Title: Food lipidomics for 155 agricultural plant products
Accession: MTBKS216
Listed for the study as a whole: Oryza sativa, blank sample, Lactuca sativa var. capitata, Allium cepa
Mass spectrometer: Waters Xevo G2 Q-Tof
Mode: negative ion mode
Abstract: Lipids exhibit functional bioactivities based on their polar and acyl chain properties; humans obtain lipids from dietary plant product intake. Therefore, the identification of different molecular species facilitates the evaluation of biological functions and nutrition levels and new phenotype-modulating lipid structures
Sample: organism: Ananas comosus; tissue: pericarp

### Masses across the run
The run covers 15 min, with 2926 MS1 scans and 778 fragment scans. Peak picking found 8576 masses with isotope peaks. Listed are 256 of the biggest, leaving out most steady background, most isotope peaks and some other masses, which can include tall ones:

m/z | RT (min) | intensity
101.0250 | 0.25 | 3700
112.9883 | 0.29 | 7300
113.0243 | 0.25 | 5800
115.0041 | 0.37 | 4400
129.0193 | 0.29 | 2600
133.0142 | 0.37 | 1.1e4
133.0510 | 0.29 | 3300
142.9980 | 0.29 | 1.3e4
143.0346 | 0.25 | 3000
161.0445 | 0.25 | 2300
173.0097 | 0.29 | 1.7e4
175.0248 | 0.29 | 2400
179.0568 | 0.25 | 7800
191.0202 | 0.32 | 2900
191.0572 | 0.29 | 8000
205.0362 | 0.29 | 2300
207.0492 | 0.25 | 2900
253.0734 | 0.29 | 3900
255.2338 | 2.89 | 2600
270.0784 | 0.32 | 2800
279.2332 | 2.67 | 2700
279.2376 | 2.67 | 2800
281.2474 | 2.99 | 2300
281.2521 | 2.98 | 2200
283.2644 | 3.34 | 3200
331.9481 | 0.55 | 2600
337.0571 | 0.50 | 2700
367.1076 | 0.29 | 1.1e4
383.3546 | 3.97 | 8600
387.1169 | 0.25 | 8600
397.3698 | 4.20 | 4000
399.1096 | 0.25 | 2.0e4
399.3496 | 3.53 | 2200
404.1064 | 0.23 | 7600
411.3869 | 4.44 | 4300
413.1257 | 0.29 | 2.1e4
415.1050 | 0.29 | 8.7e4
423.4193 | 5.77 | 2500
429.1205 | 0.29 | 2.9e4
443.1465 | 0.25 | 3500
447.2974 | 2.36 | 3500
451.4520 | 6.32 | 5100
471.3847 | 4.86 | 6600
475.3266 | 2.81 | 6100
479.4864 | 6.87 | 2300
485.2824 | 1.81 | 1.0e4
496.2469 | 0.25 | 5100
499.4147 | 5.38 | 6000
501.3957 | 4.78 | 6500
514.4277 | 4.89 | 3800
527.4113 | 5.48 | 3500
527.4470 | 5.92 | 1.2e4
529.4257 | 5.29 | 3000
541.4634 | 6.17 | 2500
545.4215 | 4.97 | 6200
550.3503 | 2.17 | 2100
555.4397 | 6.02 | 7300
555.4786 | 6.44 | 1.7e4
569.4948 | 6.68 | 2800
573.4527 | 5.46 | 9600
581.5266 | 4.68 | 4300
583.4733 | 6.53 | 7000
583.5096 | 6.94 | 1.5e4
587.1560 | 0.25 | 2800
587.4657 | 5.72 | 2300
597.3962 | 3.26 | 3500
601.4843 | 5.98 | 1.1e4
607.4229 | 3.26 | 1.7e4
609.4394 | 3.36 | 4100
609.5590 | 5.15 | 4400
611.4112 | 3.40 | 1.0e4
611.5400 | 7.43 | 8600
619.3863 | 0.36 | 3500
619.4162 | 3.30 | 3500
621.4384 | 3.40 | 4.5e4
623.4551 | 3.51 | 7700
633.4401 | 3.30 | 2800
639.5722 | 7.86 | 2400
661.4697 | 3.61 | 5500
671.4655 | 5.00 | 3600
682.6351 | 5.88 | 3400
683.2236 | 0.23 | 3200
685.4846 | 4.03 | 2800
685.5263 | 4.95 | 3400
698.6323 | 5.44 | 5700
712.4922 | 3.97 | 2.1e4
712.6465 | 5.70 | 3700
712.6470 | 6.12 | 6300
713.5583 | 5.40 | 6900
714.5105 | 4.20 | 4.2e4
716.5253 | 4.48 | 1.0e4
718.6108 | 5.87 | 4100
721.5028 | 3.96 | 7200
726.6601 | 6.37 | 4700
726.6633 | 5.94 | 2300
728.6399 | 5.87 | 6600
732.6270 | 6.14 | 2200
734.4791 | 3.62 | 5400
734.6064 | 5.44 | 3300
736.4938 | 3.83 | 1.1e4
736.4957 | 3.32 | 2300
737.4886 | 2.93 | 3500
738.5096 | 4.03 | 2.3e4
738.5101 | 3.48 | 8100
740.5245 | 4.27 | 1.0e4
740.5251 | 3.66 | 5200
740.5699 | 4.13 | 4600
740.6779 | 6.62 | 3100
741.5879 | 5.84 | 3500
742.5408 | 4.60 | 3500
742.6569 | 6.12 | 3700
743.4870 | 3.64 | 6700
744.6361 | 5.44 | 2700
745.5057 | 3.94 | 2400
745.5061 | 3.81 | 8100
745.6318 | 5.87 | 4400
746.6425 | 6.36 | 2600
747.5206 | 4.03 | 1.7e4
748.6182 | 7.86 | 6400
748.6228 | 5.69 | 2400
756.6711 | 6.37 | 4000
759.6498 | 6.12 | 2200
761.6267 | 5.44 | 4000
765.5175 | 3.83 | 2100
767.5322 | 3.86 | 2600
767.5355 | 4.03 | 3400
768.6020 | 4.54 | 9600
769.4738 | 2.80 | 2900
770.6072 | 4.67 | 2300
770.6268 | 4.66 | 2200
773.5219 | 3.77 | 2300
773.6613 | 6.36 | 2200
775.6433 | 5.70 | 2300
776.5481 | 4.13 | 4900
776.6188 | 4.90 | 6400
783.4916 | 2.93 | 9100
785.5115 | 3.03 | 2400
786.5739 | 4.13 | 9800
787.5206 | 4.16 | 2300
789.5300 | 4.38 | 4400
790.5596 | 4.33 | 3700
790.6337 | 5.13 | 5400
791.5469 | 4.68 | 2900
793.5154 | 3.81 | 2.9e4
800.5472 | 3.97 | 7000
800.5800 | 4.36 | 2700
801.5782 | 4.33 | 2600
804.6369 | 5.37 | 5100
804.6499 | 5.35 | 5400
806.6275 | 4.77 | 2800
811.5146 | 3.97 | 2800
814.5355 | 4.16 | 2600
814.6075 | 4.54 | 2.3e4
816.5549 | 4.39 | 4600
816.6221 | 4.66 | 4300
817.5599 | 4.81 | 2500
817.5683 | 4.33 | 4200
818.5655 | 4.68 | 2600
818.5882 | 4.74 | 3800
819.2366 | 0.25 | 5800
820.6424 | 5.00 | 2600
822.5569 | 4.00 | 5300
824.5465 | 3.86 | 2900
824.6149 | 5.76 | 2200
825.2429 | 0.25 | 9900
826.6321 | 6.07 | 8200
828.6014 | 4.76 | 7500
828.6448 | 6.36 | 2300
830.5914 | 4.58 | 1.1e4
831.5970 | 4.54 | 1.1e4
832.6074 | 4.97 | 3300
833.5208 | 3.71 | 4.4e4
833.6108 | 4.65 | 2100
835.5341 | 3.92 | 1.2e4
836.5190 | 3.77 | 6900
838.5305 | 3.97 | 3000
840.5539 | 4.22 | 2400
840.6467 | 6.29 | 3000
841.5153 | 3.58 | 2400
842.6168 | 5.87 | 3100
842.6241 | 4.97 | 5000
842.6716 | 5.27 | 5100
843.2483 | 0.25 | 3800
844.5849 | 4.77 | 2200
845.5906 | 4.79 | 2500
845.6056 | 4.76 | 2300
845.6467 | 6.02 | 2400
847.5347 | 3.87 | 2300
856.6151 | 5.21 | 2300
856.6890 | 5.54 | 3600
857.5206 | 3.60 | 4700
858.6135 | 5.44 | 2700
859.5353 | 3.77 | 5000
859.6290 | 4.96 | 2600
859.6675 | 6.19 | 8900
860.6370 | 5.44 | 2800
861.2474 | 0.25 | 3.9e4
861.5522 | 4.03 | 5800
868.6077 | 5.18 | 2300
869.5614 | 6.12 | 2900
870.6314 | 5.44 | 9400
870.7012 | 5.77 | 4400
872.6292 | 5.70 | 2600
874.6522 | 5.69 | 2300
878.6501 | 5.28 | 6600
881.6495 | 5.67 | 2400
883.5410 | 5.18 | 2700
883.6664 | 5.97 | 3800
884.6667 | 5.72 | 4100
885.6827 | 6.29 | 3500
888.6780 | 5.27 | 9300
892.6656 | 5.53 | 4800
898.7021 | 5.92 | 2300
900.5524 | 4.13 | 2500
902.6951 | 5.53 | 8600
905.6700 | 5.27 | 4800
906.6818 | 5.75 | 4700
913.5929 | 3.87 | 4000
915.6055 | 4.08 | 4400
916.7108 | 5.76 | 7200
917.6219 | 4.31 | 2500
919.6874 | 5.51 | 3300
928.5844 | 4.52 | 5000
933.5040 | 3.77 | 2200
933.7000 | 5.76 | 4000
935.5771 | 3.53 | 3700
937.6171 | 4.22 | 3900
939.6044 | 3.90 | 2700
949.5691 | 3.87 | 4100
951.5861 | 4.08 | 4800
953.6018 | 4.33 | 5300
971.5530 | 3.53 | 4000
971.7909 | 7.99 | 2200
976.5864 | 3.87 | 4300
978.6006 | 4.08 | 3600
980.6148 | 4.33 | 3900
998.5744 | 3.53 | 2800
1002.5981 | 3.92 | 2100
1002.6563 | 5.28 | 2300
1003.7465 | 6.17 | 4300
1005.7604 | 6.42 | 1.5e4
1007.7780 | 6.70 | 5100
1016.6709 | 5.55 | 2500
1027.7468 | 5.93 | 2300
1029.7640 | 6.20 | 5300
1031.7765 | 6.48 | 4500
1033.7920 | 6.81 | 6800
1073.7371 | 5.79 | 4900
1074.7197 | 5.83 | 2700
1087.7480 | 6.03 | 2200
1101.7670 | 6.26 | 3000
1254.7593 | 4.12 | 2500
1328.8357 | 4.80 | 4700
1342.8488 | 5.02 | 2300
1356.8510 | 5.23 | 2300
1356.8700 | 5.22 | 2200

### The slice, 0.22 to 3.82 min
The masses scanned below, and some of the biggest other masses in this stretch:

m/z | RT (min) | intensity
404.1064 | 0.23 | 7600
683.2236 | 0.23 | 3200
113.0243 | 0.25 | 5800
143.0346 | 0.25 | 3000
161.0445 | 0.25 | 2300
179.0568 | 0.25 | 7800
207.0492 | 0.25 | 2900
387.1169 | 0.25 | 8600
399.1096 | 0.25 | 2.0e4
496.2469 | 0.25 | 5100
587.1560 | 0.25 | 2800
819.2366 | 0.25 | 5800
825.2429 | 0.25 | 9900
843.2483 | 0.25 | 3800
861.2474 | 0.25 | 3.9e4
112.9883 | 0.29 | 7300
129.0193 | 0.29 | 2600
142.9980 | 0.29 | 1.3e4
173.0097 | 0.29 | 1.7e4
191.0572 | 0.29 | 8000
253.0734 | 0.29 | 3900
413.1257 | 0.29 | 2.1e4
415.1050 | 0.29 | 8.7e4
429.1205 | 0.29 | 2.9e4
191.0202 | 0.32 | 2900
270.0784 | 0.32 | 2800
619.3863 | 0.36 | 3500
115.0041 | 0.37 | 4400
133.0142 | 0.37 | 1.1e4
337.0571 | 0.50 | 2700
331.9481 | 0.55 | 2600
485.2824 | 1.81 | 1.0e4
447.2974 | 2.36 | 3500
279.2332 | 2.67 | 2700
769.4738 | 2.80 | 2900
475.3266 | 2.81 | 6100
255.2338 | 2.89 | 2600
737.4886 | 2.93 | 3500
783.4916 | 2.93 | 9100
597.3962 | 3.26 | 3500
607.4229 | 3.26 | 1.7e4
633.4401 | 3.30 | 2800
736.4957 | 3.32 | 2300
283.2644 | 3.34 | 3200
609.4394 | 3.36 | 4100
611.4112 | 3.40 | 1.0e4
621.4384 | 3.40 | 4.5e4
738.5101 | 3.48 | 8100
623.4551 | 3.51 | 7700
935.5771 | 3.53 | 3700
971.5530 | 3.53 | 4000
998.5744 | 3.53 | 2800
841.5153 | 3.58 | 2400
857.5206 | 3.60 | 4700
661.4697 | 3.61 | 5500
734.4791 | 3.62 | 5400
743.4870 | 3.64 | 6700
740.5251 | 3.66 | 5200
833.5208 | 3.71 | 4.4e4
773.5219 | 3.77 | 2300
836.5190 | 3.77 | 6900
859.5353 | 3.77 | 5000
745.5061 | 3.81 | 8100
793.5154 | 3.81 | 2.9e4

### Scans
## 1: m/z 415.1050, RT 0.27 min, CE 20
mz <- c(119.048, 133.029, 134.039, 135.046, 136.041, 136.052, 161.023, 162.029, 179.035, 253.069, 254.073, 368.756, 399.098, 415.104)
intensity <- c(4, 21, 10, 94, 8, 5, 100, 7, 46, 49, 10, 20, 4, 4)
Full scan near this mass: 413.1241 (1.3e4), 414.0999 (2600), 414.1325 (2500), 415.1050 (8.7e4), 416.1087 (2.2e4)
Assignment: [M-H]- of C21H20O9; a weak lead is O=C(C=Cc1ccc(O)c(O)c1)OCC(O)COC(=O)C=Cc1ccc(O)c(O)c1 or something close to it.
Chance of each structure for C21H20O9 [M-H]-:
  O=C(C=Cc1ccc(O)c(O)c1)OCC(O)COC(=O)C=Cc1ccc(O)c(O)c1: 33%
  O=C(C=Cc1ccc(O)c(O)c1)OCC(CO)OC(=O)C=Cc1ccc(O)c(O)c1: 14%
  not listed: 53%
Peaks:
  415.104 precursor
  179.035 C9H7O4-
  161.023 C9H5O3-
  135.046 C8H7O2-
  133.029 C8H5O2-

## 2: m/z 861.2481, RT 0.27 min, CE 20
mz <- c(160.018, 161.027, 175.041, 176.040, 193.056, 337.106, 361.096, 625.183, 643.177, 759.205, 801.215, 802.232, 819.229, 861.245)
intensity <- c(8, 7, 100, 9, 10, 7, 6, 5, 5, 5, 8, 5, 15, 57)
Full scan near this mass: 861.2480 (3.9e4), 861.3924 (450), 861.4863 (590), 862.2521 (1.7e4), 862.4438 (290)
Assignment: Ion C40H45O21-, likely [M-H]- of C40H46O21; structure open. Class: Carboxylic acids and derivatives.
Chance of each structure for C40H46O21 [M-H]-:
  COc1cc(C=CC(=O)OCC2OC(COC(C)=O)(OC3OC(COC(C)=O)C(OC(C)=O)C(O)C3OC(C)=O)C(OC(=O)C=Cc3ccc(O)c(OC)c3)C2O)ccc1O: 12%
  COc1cc(C=CC(=O)OCC2OC(COC(C)=O)(OC3OC(COC(C)=O)C(OC(C)=O)C(OC(C)=O)C3O)C(OC(=O)C=Cc3ccc(O)c(OC)c3)C2O)ccc1O: 10%
  COc1cc(C=CC(=O)OCC2OC(COC(C)=O)(OC3OC(COC(C)=O)C(O)C(OC(C)=O)C3OC(C)=O)C(OC(=O)C=Cc3ccc(O)c(OC)c3)C2O)ccc1O: 9%
  COc1cc(C=CC(=O)OCC2OC(CO)(OC3OC(COC(C)=O)C(OC(C)=O)C(OC(C)=O)C3OC(C)=O)C(OC(=O)C=Cc3ccc(O)c(OC)c3)C2O)ccc1O: 3%
  not listed: 66%
Peaks:
  861.245 precursor
  819.229 C38H43O20-
  759.205 C32H39O21-
  643.177 C24H35O20-
  175.041 C10H7O3-

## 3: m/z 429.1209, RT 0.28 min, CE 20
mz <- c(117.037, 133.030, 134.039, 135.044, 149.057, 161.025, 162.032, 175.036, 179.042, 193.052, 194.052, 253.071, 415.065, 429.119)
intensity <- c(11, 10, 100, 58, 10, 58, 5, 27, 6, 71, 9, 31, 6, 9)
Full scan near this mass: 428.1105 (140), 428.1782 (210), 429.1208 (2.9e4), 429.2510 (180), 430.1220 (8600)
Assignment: [M-H]- of C22H22O9; a weak lead is COc1cc(C=CC(=O)OCC(CO)OC(=O)C=Cc2ccc(O)c(O)c2)ccc1O or something close to it.
Peaks:
  429.119 precursor
  253.071 C12H13O6-
  193.052 C10H9O4-
  161.025 C9H5O3-
  135.044 C8H7O2-
  133.030 C8H5O2-

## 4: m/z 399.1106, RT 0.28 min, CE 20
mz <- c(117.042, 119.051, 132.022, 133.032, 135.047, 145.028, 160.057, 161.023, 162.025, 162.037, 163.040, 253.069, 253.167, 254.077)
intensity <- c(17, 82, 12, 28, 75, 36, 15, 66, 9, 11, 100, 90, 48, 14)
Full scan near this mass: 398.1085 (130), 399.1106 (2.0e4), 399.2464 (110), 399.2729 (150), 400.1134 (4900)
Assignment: [M-H]- of C21H20O8; a weak lead is O=C(C=Cc1ccc(O)cc1)OCC(O)COC(=O)C=Cc1ccc(O)c(O)c1 or something close to it.
Chance of each structure for C21H20O8 [M-H]-:
  O=C(C=Cc1ccc(O)cc1)OCC(O)COC(=O)C=Cc1ccc(O)c(O)c1: 12%
  O=C(C=Cc1ccc(O)c(O)c1)OCC(CO)OC(=O)C=Cc1ccc(O)cc1 (in silico): 4%
  O=C(C=Cc1ccc(O)cc1)OCC(CO)OC(=O)C=Cc1ccc(O)c(O)c1 (in silico): 3%
  not listed: 81%
Peaks:
  163.040 C9H7O3-
  145.028 C9H5O2-
  135.047 C8H7O2-
  119.051 C8H7O-

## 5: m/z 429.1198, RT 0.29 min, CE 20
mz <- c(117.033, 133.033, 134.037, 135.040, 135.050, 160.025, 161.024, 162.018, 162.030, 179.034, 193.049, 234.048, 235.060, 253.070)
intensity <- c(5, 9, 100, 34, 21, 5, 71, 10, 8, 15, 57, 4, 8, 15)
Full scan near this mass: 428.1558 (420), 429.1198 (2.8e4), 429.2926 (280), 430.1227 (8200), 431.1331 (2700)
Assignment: [M-H]- of C22H22O9; a weak lead is COc1cc(C=CC(=O)OCC(CO)OC(=O)C=Cc2ccc(O)c(O)c2)ccc1O or something close to it.
Peaks:
  253.070 C12H13O6-
  235.060 C12H11O5-
  193.049 C10H9O4-
  179.034 C9H7O4-
  161.024 C9H5O3-
  117.033 C8H5O-

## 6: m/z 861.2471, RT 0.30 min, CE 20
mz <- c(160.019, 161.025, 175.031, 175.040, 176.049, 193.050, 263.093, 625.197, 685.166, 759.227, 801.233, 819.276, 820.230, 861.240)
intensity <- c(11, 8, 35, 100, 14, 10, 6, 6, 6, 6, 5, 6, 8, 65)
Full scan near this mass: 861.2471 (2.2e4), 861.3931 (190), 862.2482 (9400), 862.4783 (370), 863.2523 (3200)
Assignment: [M-H]- of C40H46O21; probably COc1cc(C=CC(=O)OCC2OC(COC(C)=O)(OC3OC(COC(C)=O)C(OC(C)=O)C(O)C3OC(C)=O)C(OC(=O)C=Cc3ccc(O)c(OC)c3)C2O)ccc1O or a near isomer.
Chance of each structure for C40H46O21 [M-H]-:
  COc1cc(C=CC(=O)OCC2OC(COC(C)=O)(OC3OC(COC(C)=O)C(OC(C)=O)C(O)C3OC(C)=O)C(OC(=O)C=Cc3ccc(O)c(OC)c3)C2O)ccc1O: 41%
  COc1cc(C=CC(=O)OCC2OC(COC(C)=O)(OC3OC(COC(C)=O)C(OC(C)=O)C(OC(C)=O)C3O)C(OC(=O)C=Cc3ccc(O)c(OC)c3)C2O)ccc1O: 18%
  COc1cc(C=CC(=O)OCC2OC(COC(C)=O)(OC3OC(COC(C)=O)C(O)C(OC(C)=O)C3OC(C)=O)C(OC(=O)C=Cc3ccc(O)c(OC)c3)C2O)ccc1O: 8%
  COc1cc(C=CC(=O)OCC2OC(CO)(OC3OC(COC(C)=O)C(OC(C)=O)C(OC(C)=O)C3OC(C)=O)C(OC(=O)C=Cc3ccc(O)c(OC)c3)C2O)ccc1O: 4%
  not listed: 29%
Peaks:
  861.240 precursor
  801.233 C38H41O19-
  685.166 C29H33O19-
  263.093 C14H15O5-
  193.050 C10H9O4-
  175.040 C10H7O3-
  161.025 C9H5O3-

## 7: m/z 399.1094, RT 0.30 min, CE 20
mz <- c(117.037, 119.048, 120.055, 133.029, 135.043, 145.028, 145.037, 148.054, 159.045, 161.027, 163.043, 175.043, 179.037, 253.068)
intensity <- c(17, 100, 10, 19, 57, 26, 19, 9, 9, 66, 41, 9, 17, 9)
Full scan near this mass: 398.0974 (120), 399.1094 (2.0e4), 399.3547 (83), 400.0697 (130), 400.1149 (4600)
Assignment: Unknown.

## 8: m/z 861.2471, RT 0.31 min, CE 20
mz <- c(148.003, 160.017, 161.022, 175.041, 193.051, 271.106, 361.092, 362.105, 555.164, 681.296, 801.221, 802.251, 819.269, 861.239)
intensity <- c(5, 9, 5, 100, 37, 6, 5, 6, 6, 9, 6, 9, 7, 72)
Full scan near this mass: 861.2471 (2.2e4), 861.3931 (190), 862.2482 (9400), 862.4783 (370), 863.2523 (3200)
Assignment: [M-H]- of C40H46O21; probably COc1cc(C=CC(=O)OCC2OC(COC(C)=O)(OC3OC(COC(C)=O)C(OC(C)=O)C(O)C3OC(C)=O)C(OC(=O)C=Cc3ccc(O)c(OC)c3)C2O)ccc1O or a near isomer. Class: Carboxylic acids and derivatives.
Chance of each structure for C40H46O21 [M-H]-:
  COc1cc(C=CC(=O)OCC2OC(COC(C)=O)(OC3OC(COC(C)=O)C(OC(C)=O)C(O)C3OC(C)=O)C(OC(=O)C=Cc3ccc(O)c(OC)c3)C2O)ccc1O: 47%
  COc1cc(C=CC(=O)OCC2OC(COC(C)=O)(OC3OC(COC(C)=O)C(OC(C)=O)C(OC(C)=O)C3O)C(OC(=O)C=Cc3ccc(O)c(OC)c3)C2O)ccc1O: 9%
  COc1cc(C=CC(=O)OCC2OC(COC(C)=O)(OC3OC(COC(C)=O)C(O)C(OC(C)=O)C3OC(C)=O)C(OC(=O)C=Cc3ccc(O)c(OC)c3)C2O)ccc1O: 8%
  COc1cc(C=CC(=O)OCC2OC(CO)(OC3OC(COC(C)=O)C(OC(C)=O)C(OC(C)=O)C3OC(C)=O)C(OC(=O)C=Cc3ccc(O)c(OC)c3)C2O)ccc1O: 4%
  not listed: 32%
Peaks:
  861.239 precursor
  801.221 C38H41O19-
  361.092 C18H17O8-
  271.106 C9H19O9-
  193.051 C10H9O4-
  175.041 C10H7O3-

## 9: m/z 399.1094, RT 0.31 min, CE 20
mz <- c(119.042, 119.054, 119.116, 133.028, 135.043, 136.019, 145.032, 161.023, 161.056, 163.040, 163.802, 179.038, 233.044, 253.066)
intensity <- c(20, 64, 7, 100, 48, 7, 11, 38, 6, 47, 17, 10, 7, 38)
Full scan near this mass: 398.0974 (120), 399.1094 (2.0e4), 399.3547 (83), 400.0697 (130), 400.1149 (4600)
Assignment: Unassigned.

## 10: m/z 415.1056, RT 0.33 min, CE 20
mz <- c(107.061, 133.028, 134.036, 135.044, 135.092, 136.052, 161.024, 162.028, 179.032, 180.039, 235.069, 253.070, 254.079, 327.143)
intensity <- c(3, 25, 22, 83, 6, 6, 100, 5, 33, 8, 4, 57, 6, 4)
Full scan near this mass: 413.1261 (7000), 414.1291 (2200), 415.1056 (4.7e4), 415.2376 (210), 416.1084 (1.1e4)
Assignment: [M-H]- of C21H20O9; a weak lead is O=C(C=Cc1ccc(O)c(O)c1)OCC(O)COC(=O)C=Cc1ccc(O)c(O)c1 or something close to it.
Chance of each structure for C21H20O9 [M-H]-:
  O=C(C=Cc1ccc(O)c(O)c1)OCC(O)COC(=O)C=Cc1ccc(O)c(O)c1: 33%
  O=C(C=Cc1ccc(O)c(O)c1)OCC(CO)OC(=O)C=Cc1ccc(O)c(O)c1: 14%
  not listed: 53%
Peaks:
  253.070 C12H13O6-
  161.024 C9H5O3-
  135.044 C8H7O2-

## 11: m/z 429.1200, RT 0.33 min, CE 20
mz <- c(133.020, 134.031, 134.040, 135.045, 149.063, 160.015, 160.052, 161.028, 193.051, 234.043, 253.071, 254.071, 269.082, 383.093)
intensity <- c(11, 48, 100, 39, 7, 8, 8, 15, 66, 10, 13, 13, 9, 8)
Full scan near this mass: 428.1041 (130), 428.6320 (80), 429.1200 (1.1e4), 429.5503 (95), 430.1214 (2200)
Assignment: Unassigned.

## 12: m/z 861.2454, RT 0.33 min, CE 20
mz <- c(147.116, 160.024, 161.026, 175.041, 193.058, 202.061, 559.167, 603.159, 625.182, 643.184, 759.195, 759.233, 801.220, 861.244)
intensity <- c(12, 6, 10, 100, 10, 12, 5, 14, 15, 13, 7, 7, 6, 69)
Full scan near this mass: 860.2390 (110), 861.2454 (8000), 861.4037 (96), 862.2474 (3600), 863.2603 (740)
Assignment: [M-H]- of C40H46O21; a weak lead is COc1cc(C=CC(=O)OCC2OC(COC(C)=O)(OC3OC(COC(C)=O)C(OC(C)=O)C(OC(C)=O)C3O)C(OC(=O)C=Cc3ccc(O)c(OC)c3)C2O)ccc1O or something close to it. Class: Carboxylic acids and derivatives.
Peaks:
  861.244 precursor
  801.220 C38H41O19-
  643.184 C28H35O17-
  175.041 C10H7O3-
  161.026 C9H5O3-

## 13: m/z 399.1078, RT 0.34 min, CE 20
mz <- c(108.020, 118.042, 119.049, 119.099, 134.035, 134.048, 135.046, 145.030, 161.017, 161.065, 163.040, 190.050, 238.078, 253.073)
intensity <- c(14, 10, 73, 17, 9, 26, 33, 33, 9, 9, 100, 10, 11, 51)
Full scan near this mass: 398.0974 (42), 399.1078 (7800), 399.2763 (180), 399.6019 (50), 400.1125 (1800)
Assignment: Best ion formula, uncertain: C21H19O8-.
Peaks:
  253.073 C12H13O6-
  163.040 C9H7O3-
  145.030 C9H5O2-
  135.046 C8H7O2-

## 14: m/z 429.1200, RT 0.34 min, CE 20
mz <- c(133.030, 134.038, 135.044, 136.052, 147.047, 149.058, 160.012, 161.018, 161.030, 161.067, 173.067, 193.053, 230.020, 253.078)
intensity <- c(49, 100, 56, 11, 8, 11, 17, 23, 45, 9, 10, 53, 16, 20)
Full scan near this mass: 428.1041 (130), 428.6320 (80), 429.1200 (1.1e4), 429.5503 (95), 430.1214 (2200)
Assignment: [M-H]- of C22H22O9; a weak lead is COc1cc(C=CC(=O)OCC(CO)OC(=O)C=Cc2ccc(O)c(O)c2)ccc1O or something close to it.
Peaks:
  193.053 C10H9O4-
  147.047 C9H7O2-
  135.044 C8H7O2-
  133.030 C8H5O2-

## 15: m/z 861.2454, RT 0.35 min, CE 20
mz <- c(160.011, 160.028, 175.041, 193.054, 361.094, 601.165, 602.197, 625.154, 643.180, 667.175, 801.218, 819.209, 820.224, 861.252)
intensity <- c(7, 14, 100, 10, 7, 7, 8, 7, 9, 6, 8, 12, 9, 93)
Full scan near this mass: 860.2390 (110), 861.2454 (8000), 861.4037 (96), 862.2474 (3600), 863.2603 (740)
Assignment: [M-H]- of C40H46O21; a weak lead is COc1cc(C=CC(=O)OCC2OC(COC(C)=O)(OC3OC(COC(C)=O)C(O)C(OC(C)=O)C3OC(C)=O)C(OC(=O)C=Cc3ccc(O)c(OC)c3)C2O)ccc1O or something close to it. Class: Carboxylic acids and derivatives.
Peaks:
  861.252 precursor
  819.209 C37H39O21-
  801.218 C38H41O19-
  643.180 C24H35O20-
  625.154 C31H29O14-
  601.165 C22H33O19-
  361.094 C18H17O8-
  175.041 C10H7O3-

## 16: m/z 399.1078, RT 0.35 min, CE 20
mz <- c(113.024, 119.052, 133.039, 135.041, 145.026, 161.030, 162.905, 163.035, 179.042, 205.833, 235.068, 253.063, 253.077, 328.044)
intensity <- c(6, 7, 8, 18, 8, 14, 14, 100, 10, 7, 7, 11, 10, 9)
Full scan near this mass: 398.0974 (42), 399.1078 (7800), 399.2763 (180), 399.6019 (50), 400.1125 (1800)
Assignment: The ion is C21H19O8-. A better scan would help confirm this. Much of the strong signal is not assigned to this ion.

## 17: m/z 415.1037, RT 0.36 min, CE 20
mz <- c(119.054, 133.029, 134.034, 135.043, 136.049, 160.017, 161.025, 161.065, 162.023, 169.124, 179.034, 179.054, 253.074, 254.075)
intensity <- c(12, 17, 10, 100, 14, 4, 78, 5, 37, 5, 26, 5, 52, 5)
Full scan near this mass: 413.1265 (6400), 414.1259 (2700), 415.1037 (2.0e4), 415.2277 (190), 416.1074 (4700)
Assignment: The ion is C21H19O9-. Much of the strong signal is not assigned to this ion.

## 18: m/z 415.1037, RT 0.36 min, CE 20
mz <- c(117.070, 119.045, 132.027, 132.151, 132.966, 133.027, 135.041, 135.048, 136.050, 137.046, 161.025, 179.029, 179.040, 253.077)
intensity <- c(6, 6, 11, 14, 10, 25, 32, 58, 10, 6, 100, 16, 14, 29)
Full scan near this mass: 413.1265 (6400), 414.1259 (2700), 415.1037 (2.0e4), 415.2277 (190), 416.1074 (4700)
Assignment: The ion is C21H19O9-. A better scan would help confirm this. Much of the strong signal is not assigned to this ion.

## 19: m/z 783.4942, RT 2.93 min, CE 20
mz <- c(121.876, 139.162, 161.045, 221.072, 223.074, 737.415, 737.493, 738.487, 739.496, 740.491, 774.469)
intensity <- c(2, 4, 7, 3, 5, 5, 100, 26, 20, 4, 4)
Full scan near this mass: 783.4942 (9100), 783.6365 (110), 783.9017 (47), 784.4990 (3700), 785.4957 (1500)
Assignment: Best ion formula, uncertain: C42H71O13-. A better scan would help confirm this.
Peaks:
  737.493 C41H69O11-
  161.045 C6H9O5-

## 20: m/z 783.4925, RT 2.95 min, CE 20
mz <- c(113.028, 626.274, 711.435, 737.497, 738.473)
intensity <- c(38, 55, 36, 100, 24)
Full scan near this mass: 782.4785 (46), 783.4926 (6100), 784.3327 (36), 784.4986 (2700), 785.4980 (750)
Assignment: Best ion formula, uncertain: C42H71O13-. A better scan would help confirm this.

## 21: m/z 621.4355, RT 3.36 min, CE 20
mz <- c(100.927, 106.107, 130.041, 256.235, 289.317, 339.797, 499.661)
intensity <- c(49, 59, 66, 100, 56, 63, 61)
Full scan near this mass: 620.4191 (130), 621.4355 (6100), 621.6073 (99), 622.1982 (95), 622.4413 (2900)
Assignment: Best ion formula, uncertain: C36H61O8-. A better scan would help confirm this. Much of the strong signal is not assigned to this ion.

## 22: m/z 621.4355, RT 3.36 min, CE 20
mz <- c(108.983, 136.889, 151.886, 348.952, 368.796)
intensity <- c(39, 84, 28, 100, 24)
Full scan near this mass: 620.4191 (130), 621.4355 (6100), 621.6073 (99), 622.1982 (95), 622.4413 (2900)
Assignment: Best ion formula, uncertain: C36H61O8-. A better scan would help confirm this. Much of the strong signal is not assigned to this ion.

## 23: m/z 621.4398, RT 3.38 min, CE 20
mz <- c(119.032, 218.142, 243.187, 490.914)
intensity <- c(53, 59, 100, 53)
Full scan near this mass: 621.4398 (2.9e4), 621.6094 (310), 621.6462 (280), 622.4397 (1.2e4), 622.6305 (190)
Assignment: Best ion formula, uncertain: C36H61O8-. A better scan would help confirm this. Much of the strong signal is not assigned to this ion.

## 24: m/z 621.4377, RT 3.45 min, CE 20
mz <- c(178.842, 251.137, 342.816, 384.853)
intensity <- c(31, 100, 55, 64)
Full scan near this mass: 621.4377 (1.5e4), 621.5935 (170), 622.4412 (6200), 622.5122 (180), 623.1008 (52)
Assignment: Best ion formula, uncertain: C36H61O8-. A better scan would help confirm this. Much of the strong signal is not assigned to this ion.

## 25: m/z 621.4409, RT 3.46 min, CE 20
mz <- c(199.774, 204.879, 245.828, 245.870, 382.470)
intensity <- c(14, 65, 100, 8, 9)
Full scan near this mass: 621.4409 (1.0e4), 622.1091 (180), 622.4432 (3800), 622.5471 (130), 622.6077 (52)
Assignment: Best ion formula, uncertain: C36H61O8-. A better scan would help confirm this. Much of the strong signal is not assigned to this ion.

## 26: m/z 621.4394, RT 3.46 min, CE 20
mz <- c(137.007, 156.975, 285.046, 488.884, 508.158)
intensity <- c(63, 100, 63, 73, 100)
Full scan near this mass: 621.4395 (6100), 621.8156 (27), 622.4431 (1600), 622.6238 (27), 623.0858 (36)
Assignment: Best ion formula, uncertain: C36H61O8-. A better scan would help confirm this. Much of the strong signal is not assigned to this ion.

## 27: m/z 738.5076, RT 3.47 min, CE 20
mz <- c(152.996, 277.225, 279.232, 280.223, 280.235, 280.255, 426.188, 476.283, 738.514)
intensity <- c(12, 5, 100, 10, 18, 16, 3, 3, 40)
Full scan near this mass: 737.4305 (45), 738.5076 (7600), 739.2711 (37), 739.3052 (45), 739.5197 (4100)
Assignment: Ion C41H73NO8P-, likely [M-H]- of C41H74NO8P; structure open. Class: Glycerophospholipids.
Peaks:
  738.514 precursor
  279.232 C18H31O2-
  152.996 C3H6O5P-

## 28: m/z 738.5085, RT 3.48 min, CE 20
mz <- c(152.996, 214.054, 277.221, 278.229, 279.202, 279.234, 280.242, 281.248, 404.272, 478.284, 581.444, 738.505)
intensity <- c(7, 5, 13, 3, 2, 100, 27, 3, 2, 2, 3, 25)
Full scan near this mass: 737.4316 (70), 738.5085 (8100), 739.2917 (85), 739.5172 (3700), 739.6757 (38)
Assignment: Ion C41H73NO8P-, likely [M-H]- of C41H74NO8P; structure open. Class: Glycerophospholipids.
Peaks:
  738.505 precursor
  279.234 C18H31O2-
  277.221 C18H29O2-
  152.996 C3H6O5P-

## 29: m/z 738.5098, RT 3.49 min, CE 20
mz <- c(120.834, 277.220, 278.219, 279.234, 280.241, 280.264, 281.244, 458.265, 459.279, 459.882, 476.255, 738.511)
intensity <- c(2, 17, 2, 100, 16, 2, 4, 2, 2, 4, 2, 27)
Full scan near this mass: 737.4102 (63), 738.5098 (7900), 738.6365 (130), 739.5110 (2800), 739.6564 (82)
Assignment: Ion C41H73NO8P-, likely [M-H]- of C41H74NO8P; structure open. Class: Glycerophospholipids.
Peaks:
  738.511 precursor
  279.234 C18H31O2-
  277.220 C18H29O2-

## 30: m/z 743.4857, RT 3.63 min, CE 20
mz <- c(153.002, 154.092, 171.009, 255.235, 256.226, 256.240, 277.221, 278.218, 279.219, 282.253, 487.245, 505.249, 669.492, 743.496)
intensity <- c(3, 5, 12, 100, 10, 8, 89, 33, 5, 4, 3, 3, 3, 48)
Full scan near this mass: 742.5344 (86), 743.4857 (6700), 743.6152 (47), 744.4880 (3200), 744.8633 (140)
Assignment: Ion C40H72O10P-, likely [M-H]- of C40H73O10P; structure open. Class: Glycerophospholipids.
Peaks:
  743.496 precursor
  277.221 C18H29O2-
  255.235 C16H31O2-

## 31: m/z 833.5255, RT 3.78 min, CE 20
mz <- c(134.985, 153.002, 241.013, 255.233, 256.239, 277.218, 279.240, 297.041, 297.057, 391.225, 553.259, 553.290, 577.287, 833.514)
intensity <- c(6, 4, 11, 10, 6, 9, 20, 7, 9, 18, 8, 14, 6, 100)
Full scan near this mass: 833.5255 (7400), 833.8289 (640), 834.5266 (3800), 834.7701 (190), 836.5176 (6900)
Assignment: Best ion formula, uncertain: C43H78O13P-. Class: Glycerophospholipids.
Peaks:
  833.514 precursor
  277.218 C18H29O2-
  255.233 C16H31O2-
  134.985 C3H4O4P-

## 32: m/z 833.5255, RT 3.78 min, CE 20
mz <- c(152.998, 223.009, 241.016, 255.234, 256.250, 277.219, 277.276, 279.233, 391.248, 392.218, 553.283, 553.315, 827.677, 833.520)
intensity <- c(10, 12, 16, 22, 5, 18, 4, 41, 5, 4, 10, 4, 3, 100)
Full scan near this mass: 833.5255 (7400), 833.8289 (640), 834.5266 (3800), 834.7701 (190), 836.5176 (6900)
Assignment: Best ion formula, uncertain: C43H78O13P-. Class: Glycerophospholipids.
Peaks:
  833.520 precursor
  553.315 C26H50O10P-
  279.233 C18H31O2-
  277.219 C18H29O2-
  255.234 C16H31O2-
  223.009 C6H7O9-

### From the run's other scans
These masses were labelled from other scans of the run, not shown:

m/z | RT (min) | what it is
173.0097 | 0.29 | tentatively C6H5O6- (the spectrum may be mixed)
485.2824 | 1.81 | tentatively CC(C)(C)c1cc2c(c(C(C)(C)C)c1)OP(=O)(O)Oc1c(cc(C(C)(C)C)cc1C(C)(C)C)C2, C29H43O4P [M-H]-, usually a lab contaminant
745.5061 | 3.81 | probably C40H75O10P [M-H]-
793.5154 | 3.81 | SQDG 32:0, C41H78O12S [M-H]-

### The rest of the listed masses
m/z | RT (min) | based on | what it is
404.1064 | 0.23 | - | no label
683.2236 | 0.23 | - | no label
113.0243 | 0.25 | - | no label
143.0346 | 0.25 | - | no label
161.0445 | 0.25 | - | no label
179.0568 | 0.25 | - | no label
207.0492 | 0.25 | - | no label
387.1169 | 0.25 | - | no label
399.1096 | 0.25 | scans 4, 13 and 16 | tentatively O=C(C=Cc1ccc(O)cc1)OCC(O)COC(=O)C=Cc1ccc(O)c(O)c1 or an isomer, C21H20O8 [M-H]-
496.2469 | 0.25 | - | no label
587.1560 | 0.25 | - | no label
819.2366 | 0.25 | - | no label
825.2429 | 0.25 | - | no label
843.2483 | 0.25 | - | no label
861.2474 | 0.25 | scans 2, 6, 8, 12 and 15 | likely COc1cc(C=CC(=O)OCC2OC(COC(C)=O)(OC3OC(COC(C)=O)C(OC(C)=O)C(O)C3OC(C)=O)C(OC(=O)C=Cc3ccc(O)c(OC)c3)C2O)ccc1O or an isomer, C40H46O21 [M-H]-
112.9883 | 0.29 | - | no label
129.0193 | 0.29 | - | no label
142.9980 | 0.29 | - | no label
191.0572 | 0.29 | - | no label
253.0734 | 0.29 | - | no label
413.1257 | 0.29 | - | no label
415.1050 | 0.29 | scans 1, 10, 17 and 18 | tentatively O=C(C=Cc1ccc(O)c(O)c1)OCC(O)COC(=O)C=Cc1ccc(O)c(O)c1 or an isomer, C21H20O9 [M-H]-
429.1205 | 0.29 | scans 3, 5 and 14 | tentatively COc1cc(C=CC(=O)OCC(CO)OC(=O)C=Cc2ccc(O)c(O)c2)ccc1O or an isomer, C22H22O9 [M-H]-
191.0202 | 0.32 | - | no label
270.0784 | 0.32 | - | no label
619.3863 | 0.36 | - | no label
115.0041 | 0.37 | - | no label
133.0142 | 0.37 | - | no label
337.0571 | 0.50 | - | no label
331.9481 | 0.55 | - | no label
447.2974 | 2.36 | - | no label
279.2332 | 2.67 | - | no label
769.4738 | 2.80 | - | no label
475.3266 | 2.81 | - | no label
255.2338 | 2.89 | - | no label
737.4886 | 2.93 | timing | probably an in-source fragment of the molecule that gives 783.4916 (tentatively C42H71O13-)
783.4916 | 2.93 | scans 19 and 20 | tentatively C42H71O13-
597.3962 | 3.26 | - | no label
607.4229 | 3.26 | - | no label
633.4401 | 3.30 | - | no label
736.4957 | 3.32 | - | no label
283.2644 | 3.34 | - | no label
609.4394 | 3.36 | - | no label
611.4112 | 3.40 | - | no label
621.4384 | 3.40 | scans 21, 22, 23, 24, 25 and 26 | tentatively C36H61O8- (the spectrum may be mixed)
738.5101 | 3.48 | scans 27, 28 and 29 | probably C41H74NO8P [M-H]-
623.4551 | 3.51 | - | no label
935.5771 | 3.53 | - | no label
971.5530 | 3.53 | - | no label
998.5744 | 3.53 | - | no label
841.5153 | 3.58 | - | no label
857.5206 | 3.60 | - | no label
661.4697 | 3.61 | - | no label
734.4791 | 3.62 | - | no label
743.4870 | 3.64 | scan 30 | probably C40H73O10P [M-H]-
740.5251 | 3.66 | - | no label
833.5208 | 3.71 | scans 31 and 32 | tentatively C43H78O13P-
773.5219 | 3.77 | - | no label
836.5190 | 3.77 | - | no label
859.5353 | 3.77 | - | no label